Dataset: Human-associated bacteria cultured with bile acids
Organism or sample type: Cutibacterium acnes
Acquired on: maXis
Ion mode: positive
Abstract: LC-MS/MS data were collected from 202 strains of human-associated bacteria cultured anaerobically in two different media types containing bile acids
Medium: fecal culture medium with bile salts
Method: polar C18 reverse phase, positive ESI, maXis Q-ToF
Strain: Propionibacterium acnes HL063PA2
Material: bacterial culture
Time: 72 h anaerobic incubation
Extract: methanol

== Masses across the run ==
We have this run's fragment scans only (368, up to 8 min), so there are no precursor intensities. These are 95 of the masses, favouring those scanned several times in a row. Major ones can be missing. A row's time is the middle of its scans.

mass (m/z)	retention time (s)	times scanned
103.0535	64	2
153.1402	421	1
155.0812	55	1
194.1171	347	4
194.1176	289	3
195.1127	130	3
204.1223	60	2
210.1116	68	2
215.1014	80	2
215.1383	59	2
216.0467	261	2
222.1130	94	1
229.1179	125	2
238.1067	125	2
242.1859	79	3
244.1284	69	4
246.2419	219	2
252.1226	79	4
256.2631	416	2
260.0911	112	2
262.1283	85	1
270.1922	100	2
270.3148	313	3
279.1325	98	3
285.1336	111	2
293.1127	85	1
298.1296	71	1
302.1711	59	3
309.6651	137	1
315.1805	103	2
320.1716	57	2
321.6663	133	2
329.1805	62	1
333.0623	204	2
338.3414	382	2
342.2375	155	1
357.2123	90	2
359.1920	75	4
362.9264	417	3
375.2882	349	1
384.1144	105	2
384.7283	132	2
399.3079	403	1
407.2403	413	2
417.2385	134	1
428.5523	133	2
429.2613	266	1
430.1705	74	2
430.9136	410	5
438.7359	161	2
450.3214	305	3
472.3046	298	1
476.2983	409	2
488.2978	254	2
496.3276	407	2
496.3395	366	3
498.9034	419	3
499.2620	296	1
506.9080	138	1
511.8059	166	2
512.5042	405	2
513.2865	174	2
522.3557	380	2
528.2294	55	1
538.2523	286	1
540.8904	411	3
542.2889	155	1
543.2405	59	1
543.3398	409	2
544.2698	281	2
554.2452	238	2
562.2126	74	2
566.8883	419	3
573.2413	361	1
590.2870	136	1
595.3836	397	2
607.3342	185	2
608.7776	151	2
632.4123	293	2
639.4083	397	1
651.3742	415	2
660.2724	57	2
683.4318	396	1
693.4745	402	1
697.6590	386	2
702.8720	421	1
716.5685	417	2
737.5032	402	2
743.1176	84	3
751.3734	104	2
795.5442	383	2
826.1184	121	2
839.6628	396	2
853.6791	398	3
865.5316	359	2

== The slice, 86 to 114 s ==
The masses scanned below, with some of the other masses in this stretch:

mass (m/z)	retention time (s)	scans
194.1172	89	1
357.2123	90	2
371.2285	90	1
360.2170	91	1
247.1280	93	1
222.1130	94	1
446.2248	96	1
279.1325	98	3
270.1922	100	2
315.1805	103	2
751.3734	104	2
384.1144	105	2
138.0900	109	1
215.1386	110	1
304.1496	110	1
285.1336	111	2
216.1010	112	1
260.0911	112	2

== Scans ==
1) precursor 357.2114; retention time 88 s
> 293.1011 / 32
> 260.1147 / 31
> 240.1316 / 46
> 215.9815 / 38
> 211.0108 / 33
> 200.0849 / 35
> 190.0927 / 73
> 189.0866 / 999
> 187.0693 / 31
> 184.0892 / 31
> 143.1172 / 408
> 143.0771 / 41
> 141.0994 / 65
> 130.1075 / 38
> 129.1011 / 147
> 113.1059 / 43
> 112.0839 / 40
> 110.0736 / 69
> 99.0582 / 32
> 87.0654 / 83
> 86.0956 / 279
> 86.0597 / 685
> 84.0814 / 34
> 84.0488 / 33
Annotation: Tentative composition C16H29N4O5+. A better scan would help confirm this.
Structure candidates for C16H28N4O5 [M+H]+, most likely first: 0.24 Ile-Pro-Gln, CCC(C)C(N)C(=O)N1CCCC1C(=O)NC(CCC(N)=O)C(=O)O | 0.13 Leu-Pro-Gln, CC(C)CC(N)C(=O)N1CCCC1C(=O)NC(CCC(N)=O)C(=O)O | 0.63 none of these
Peaks: 86.0597 C4H8NO+ | 86.0956 C5H12N+ | 113.1059 C6H13N2+ | 129.1011 C6H13N2O+ | 143.1172 C7H15N2O+ | 189.0866 C7H13N2O4+ (C9H16N2O lost)

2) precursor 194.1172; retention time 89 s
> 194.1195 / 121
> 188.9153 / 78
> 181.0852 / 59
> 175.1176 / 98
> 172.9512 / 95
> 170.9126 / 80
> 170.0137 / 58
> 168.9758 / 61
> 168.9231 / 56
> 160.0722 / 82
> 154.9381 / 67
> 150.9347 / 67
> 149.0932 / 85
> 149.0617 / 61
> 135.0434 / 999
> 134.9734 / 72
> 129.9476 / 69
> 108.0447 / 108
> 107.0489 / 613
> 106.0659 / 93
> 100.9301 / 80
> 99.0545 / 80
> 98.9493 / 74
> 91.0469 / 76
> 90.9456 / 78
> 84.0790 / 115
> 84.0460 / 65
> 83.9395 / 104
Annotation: Likely formula C11H15NO2 ([M+H]+, ion C11H16NO2+).
Peaks: 107.0489 C7H7O+ (C4H9NO lost) | 108.0447 C6H6NO+ (C5H10O lost) | 135.0434 C8H7O2+ (C3H9N lost)

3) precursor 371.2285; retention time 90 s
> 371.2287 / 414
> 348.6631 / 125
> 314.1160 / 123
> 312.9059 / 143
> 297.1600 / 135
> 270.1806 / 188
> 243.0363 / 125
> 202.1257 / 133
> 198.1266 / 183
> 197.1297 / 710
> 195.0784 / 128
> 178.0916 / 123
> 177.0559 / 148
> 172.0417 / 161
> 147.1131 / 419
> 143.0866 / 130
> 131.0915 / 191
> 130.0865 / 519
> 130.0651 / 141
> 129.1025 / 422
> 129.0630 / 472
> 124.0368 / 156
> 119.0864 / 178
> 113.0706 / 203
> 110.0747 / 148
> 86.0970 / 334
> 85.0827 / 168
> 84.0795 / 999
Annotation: Ion formula C17H31N4O5+; adduct and structure open. A better scan would help confirm this.

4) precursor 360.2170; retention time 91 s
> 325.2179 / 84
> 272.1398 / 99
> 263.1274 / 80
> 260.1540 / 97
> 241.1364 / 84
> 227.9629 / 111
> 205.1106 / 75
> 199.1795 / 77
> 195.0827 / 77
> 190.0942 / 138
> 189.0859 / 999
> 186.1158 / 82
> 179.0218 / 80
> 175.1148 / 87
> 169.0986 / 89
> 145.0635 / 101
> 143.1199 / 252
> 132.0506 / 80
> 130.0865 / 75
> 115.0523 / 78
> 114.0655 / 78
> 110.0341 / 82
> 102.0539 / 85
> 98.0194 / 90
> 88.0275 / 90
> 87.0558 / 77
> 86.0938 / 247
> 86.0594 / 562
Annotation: Tentative composition C21H30NO4+. Some main peaks are unassigned, so the spectrum may be mixed.

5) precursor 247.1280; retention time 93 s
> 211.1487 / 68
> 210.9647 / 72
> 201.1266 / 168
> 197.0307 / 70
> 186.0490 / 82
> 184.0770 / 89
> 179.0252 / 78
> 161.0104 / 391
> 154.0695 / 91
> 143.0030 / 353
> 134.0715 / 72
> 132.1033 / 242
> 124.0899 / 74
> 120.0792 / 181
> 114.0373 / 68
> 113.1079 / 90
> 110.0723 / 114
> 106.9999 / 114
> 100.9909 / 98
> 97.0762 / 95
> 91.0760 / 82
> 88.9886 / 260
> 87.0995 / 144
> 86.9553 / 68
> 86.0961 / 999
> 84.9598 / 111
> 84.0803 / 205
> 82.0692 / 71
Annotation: Ion formula C10H19N2O5+; adduct and structure open. A better scan would help confirm this.

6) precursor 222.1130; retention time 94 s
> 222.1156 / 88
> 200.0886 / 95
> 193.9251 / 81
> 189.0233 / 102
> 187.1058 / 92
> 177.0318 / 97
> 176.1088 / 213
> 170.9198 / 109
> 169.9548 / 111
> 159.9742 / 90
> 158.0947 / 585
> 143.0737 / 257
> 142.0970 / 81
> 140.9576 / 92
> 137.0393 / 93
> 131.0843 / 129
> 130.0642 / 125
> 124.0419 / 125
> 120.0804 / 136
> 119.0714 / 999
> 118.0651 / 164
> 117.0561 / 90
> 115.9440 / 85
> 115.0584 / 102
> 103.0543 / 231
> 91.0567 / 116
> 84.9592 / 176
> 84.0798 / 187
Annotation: Tentative composition C12H16NO3+.
Peaks: 84.0798 C5H10N+ (C7H6O3 lost) | 103.0543 C8H7+ (C4H9NO3 lost) | 118.0651 C8H8N+ (C4H8O3 lost) | 119.0714 C8H9N+• | 120.0804 C8H10N+ (C4H6O3 lost) | 130.0642 C9H8N+ (C3H8O3 lost) | 131.0843 C10H11+ (C2H5NO3 lost) | 158.0947 C11H12N+ (CH2O2 + H2O lost)

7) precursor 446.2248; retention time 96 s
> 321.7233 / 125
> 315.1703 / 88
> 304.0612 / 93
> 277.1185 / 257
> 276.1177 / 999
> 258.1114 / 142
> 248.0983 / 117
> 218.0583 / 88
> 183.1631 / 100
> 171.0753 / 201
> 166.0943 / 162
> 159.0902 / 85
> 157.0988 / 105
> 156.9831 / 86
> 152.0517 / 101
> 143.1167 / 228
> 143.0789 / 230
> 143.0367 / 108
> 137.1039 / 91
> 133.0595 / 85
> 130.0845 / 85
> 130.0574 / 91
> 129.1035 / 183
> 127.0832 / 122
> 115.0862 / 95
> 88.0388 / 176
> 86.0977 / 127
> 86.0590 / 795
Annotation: Likely formula C18H31N5O8 ([M+H]+, ion C18H32N5O8+). A better scan would help confirm this.
Structure candidates for C18H31N5O8 [M+H]+, most likely first: 0.07 CC(C)CC(NC(=O)CN)C(=O)N1CC(O)CC1C(=O)NCC(=O)NC(CO)C(=O)O (in silico) | 0.03 CCC(C)C(NC(=O)CN)C(=O)N1CC(O)CC1C(=O)NCC(=O)NC(CO)C(=O)O (in silico) | 0.90 none of these
Peaks: 86.0590 C4H8NO+ | 88.0388 C3H6NO2+ | 115.0862 C5H11N2O+ | 133.0595 C4H9N2O3+ | 143.0367 C9H5NO+• | 143.1167 C7H15N2O+ | 159.0902 C10H11N2+ | 171.0753 C7H11N2O3+ | 218.0583 C15H8NO+ | 248.0983 C7H14N5O5+ (C11H18O3 lost) | 258.1114 C15H16NO3+ | 276.1177 C10H18N3O6+ (C8H14N2O2 lost)

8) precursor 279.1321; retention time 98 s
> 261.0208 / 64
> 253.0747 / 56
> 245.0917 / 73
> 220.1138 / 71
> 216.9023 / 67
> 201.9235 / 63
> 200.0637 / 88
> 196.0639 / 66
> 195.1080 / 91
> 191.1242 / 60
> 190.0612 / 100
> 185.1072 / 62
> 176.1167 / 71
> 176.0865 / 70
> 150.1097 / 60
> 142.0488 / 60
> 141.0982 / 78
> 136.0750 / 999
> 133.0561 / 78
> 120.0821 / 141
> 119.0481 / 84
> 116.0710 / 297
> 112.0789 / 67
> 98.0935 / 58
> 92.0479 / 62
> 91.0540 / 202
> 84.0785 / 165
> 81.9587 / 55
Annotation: By mass alone: 142.0488 C6H8NO3+, 136.0750 C8H10NO+, 91.0540 C7H7+.

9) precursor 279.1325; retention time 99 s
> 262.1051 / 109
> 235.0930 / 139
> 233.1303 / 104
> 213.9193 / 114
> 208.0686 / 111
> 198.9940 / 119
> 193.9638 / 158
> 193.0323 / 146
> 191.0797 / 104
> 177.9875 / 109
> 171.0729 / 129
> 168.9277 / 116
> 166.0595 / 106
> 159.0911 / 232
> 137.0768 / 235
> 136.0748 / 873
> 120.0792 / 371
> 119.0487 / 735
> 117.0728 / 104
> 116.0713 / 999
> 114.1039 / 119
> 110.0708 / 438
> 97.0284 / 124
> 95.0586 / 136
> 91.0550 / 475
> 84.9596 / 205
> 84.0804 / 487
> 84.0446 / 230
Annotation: Ion formula C14H19N2O4+; adduct and structure open. A better scan would help confirm this.

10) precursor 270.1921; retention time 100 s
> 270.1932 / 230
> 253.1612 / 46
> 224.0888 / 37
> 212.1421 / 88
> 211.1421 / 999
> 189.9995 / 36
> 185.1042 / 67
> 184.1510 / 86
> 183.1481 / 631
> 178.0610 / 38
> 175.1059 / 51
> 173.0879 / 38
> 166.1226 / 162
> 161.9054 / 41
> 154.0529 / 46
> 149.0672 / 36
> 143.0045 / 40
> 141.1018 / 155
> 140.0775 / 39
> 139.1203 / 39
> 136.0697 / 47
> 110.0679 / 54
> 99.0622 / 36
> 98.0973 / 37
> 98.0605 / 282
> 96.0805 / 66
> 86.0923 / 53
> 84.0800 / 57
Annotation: Likely formula C12H23N5O2 ([M+H]+, ion C12H24N5O2+). A better scan would help confirm this.
Structure candidates for C12H23N5O2 [M+H]+, most likely first: 0.31 cyclo(L-Leu-Arg), CC(C)CC1NC(=O)C(CCCNC(=N)N)NC1=O | 0.06 CCC(C)C1NC(=O)C(CCCNC(=N)N)NC1=O (in silico) | 0.63 none of these
Peaks: 84.0800 C5H10N+ (C7H14N4O2 lost) | 96.0805 C6H10N+ (C6H14N4O2 lost) | 141.1018 C7H13N2O+ (C5H11N3O lost) | 166.1226 C10H16NO+ (C2H8N4O lost) | 183.1481 C10H19N2O+ (C2H5N3O lost) | 211.1421 C11H19N2O2+ (CH5N3 lost) | 270.1932 C12H24N5O2+ precursor

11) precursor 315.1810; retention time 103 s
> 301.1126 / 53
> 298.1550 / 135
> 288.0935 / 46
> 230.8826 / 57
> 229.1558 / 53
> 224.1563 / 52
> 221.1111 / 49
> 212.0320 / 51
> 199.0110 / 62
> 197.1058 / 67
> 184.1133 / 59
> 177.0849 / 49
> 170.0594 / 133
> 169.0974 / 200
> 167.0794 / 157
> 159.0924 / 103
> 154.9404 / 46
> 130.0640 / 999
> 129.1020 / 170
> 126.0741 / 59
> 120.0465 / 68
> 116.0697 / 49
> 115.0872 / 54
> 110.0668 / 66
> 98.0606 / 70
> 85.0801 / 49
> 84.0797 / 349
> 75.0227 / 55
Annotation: Likely formula C17H22N4O2 ([M+H]+, ion C17H23N4O2+).
Structure candidates for C17H19N3O2 [M+NH4]+, most likely first: 0.15 O=C1NC(Cc2c[nH]c3ccccc23)C(=O)N2CCCCC12 | 0.85 none of these
Peaks: 84.0797 C5H10N+ | 116.0697 C5H10NO2+ (C12H13N3 lost) | 129.1020 C6H13N2O+ (C11H10N2O lost) | 130.0640 C9H8N+ (C8H15N3O2 lost) | 170.0594 C11H8NO+ (C6H15N3O lost) | 197.1058 C13H13N2+ (C4H10N2O2 lost)

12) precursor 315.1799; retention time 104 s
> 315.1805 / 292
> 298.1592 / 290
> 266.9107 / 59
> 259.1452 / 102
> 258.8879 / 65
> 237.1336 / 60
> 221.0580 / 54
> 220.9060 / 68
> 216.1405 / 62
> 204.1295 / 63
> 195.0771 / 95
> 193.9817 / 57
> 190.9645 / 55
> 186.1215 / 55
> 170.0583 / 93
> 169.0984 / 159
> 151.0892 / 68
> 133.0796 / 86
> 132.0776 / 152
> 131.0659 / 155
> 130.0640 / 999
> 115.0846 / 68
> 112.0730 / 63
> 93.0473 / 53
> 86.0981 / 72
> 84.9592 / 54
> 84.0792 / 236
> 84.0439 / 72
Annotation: Tentative composition C17H23N4O2+. A better scan would help confirm this.

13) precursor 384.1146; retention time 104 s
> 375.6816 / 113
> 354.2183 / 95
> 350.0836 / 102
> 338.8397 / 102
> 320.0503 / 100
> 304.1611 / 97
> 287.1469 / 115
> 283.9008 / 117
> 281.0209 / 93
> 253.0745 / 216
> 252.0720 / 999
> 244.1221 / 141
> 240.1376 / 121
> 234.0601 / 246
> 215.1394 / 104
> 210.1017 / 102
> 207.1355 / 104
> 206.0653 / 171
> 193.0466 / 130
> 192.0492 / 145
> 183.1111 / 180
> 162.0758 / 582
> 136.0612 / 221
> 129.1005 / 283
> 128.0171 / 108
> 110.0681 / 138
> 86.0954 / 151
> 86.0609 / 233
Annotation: [M+H]+ of C14H17N5O8; best candidate, uncertain: S-N6-succinyladenosine, O=C(O)CC(Nc1ncnc2c1ncn2C1OC(CO)C(O)C1O)C(=O)O.
Structure candidates for C14H17N5O8 [M+H]+, most likely first: 0.53 S-N6-succinyladenosine, O=C(O)CC(Nc1ncnc2c1ncn2C1OC(CO)C(O)C1O)C(=O)O | 0.04 O=C(O)CN(CC(=O)O)c1ncnc2c1ncn2C1OC(CO)C(O)C1O | 0.43 none of these
Peaks: 86.0954 C5H12N+ | 136.0612 C5H6N5+ | 183.1111 C9H15N2O2+ | 192.0492 C6H10NO6+ (C8H8N4O2 lost) | 193.0466 C8H7N3O3+• | 207.1355 C11H17N3O+• | 210.1017 C13H12N3+ (CH6N2O8 lost) | 252.0720 C9H10N5O4+ (C5H8O4 lost) | 320.0503 C13H10N3O7+ | 350.0836 C14H14N4O7+•

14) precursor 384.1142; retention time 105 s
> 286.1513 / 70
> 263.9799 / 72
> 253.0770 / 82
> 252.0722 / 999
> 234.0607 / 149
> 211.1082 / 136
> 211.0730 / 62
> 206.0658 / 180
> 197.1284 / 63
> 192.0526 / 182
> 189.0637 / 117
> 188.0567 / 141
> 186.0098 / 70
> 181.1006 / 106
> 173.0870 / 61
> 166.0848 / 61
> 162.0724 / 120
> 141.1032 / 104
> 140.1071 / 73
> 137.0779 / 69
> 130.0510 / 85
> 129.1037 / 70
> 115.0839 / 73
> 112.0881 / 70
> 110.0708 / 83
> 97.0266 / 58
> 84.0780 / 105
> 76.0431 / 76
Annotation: Likely S-N6-succinyladenosine, O=C(O)CC(Nc1ncnc2c1ncn2C1OC(CO)C(O)C1O)C(=O)O or a close isomer (C14H17N5O8, [M+H]+).
Structure candidates for C14H17N5O8 [M+H]+, most likely first: 0.47 S-N6-succinyladenosine, O=C(O)CC(Nc1ncnc2c1ncn2C1OC(CO)C(O)C1O)C(=O)O | 0.03 Nc1nc2c(c(=O)[nH]1)n(CC=CC(=O)O)c(=O)n2C1OC(CO)C(O)C1O | 0.50 none of these
Peaks: 110.0708 C5H8N3+ | 140.1071 C8H14NO+ | 166.0848 C9H12NO2+ | 188.0567 C10H8N2O2+• | 189.0637 C8H7N5O+• | 192.0526 C9H8N2O3+• | 206.0658 C8H8N5O2+ (C6H10O6 lost) | 211.1082 C13H13N3+• | 234.0607 C9H8N5O3+ (C5H10O5 lost)

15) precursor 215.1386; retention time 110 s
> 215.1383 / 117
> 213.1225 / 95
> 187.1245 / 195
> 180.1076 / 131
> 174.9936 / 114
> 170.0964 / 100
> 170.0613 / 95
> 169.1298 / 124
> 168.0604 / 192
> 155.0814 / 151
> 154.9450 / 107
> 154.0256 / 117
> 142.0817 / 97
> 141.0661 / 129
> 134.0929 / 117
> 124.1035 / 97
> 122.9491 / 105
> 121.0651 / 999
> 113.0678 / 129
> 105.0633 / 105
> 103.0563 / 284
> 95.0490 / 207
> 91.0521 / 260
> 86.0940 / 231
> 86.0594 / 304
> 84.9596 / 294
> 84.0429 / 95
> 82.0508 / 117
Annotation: Tentative composition C10H19N2O3+. Some main peaks are unassigned, so the spectrum may be mixed.

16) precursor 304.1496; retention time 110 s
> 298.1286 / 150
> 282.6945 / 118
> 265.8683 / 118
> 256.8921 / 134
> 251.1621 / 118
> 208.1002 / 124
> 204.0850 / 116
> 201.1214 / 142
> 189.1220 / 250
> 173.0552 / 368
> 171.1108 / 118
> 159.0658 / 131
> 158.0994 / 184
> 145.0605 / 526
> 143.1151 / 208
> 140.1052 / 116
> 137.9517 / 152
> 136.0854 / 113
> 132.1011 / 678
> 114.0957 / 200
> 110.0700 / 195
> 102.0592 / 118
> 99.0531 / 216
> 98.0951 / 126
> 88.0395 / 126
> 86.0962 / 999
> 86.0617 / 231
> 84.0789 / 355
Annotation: Tentative composition C12H22N3O6+.

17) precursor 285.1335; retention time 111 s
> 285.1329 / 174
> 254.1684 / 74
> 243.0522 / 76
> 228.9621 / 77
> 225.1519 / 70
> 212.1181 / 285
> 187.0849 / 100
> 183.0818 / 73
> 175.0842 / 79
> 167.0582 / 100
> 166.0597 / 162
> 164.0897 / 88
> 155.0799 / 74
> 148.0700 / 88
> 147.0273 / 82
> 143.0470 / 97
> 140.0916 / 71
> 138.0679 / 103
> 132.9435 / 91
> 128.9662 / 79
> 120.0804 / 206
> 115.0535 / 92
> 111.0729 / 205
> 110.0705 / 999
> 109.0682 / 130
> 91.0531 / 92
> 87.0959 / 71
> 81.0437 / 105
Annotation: Tentative composition C15H17N4O2+. A better scan would help confirm this.
Structure candidates for C15H16N4O2 [M+H]+, most likely first: 0.25 CYCLO(-HIS-PHE), O=C1NC(Cc2cnc[nH]2)C(=O)NC1Cc1ccccc1 | 0.75 none of these
Peaks: 81.0437 C4H5N2+ | 91.0531 C7H7+ (C8H10N4O2 lost) | 110.0705 C5H8N3+ (C10H9NO2 lost) | 115.0535 C9H7+ (C6H10N4O2 lost) | 120.0804 C8H10N+ (C7H7N3O2 lost) | 155.0799 C7H11N2O2+ (C8H6N2 lost) | 166.0597 C7H8N3O2+ (C8H9N lost) | 187.0849 C11H11N2O+ (C4H6N2O lost) | 285.1329 C15H17N4O2+ precursor

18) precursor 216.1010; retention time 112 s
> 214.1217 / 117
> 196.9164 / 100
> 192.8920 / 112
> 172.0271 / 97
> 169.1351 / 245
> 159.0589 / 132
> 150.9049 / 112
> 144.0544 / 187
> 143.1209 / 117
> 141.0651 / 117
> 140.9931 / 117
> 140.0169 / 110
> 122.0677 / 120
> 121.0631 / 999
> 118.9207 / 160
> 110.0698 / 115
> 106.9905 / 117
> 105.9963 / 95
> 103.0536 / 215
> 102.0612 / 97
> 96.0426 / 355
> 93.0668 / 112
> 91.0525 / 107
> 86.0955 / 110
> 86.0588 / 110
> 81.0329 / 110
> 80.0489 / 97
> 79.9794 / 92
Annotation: Tentative composition C13H14NO2+. A better scan would help confirm this. Some main peaks are unassigned, so the spectrum may be mixed.

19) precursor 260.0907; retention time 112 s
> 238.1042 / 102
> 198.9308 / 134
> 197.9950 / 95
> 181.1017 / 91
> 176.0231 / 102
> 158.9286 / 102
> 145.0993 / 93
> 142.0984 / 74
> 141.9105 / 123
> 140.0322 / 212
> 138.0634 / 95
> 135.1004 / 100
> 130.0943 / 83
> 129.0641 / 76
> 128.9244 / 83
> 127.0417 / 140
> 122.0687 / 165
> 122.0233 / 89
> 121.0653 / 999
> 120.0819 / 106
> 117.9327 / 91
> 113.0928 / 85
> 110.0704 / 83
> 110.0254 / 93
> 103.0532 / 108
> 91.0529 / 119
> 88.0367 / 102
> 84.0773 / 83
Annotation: Tentative composition C14H14NO4+. A better scan would help confirm this.

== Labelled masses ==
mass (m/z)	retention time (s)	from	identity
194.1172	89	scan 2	probably C11H15NO2 [M+H]+
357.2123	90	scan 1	tentatively C16H29N4O5+
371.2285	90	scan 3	probably C17H31N4O5+
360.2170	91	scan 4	tentatively C21H30NO4+ (the spectrum may be mixed)
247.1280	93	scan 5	probably C10H19N2O5+
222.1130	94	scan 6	tentatively C12H16NO3+
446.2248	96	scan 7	probably C18H31N5O8 [M+H]+
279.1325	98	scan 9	probably C14H19N2O4+
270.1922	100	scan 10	probably C12H23N5O2 [M+H]+
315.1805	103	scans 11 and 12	probably C17H22N4O2 [M+H]+
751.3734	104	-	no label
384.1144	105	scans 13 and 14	likely S-N6-succinyladenosine or an isomer, C14H17N5O8 [M+H]+
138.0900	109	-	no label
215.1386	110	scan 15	tentatively C10H19N2O3+ (the spectrum may be mixed)
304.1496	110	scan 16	tentatively C12H22N3O6+
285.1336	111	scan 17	tentatively C15H17N4O2+
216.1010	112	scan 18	tentatively C13H14NO2+ (the spectrum may be mixed)
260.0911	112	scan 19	tentatively C14H14NO4+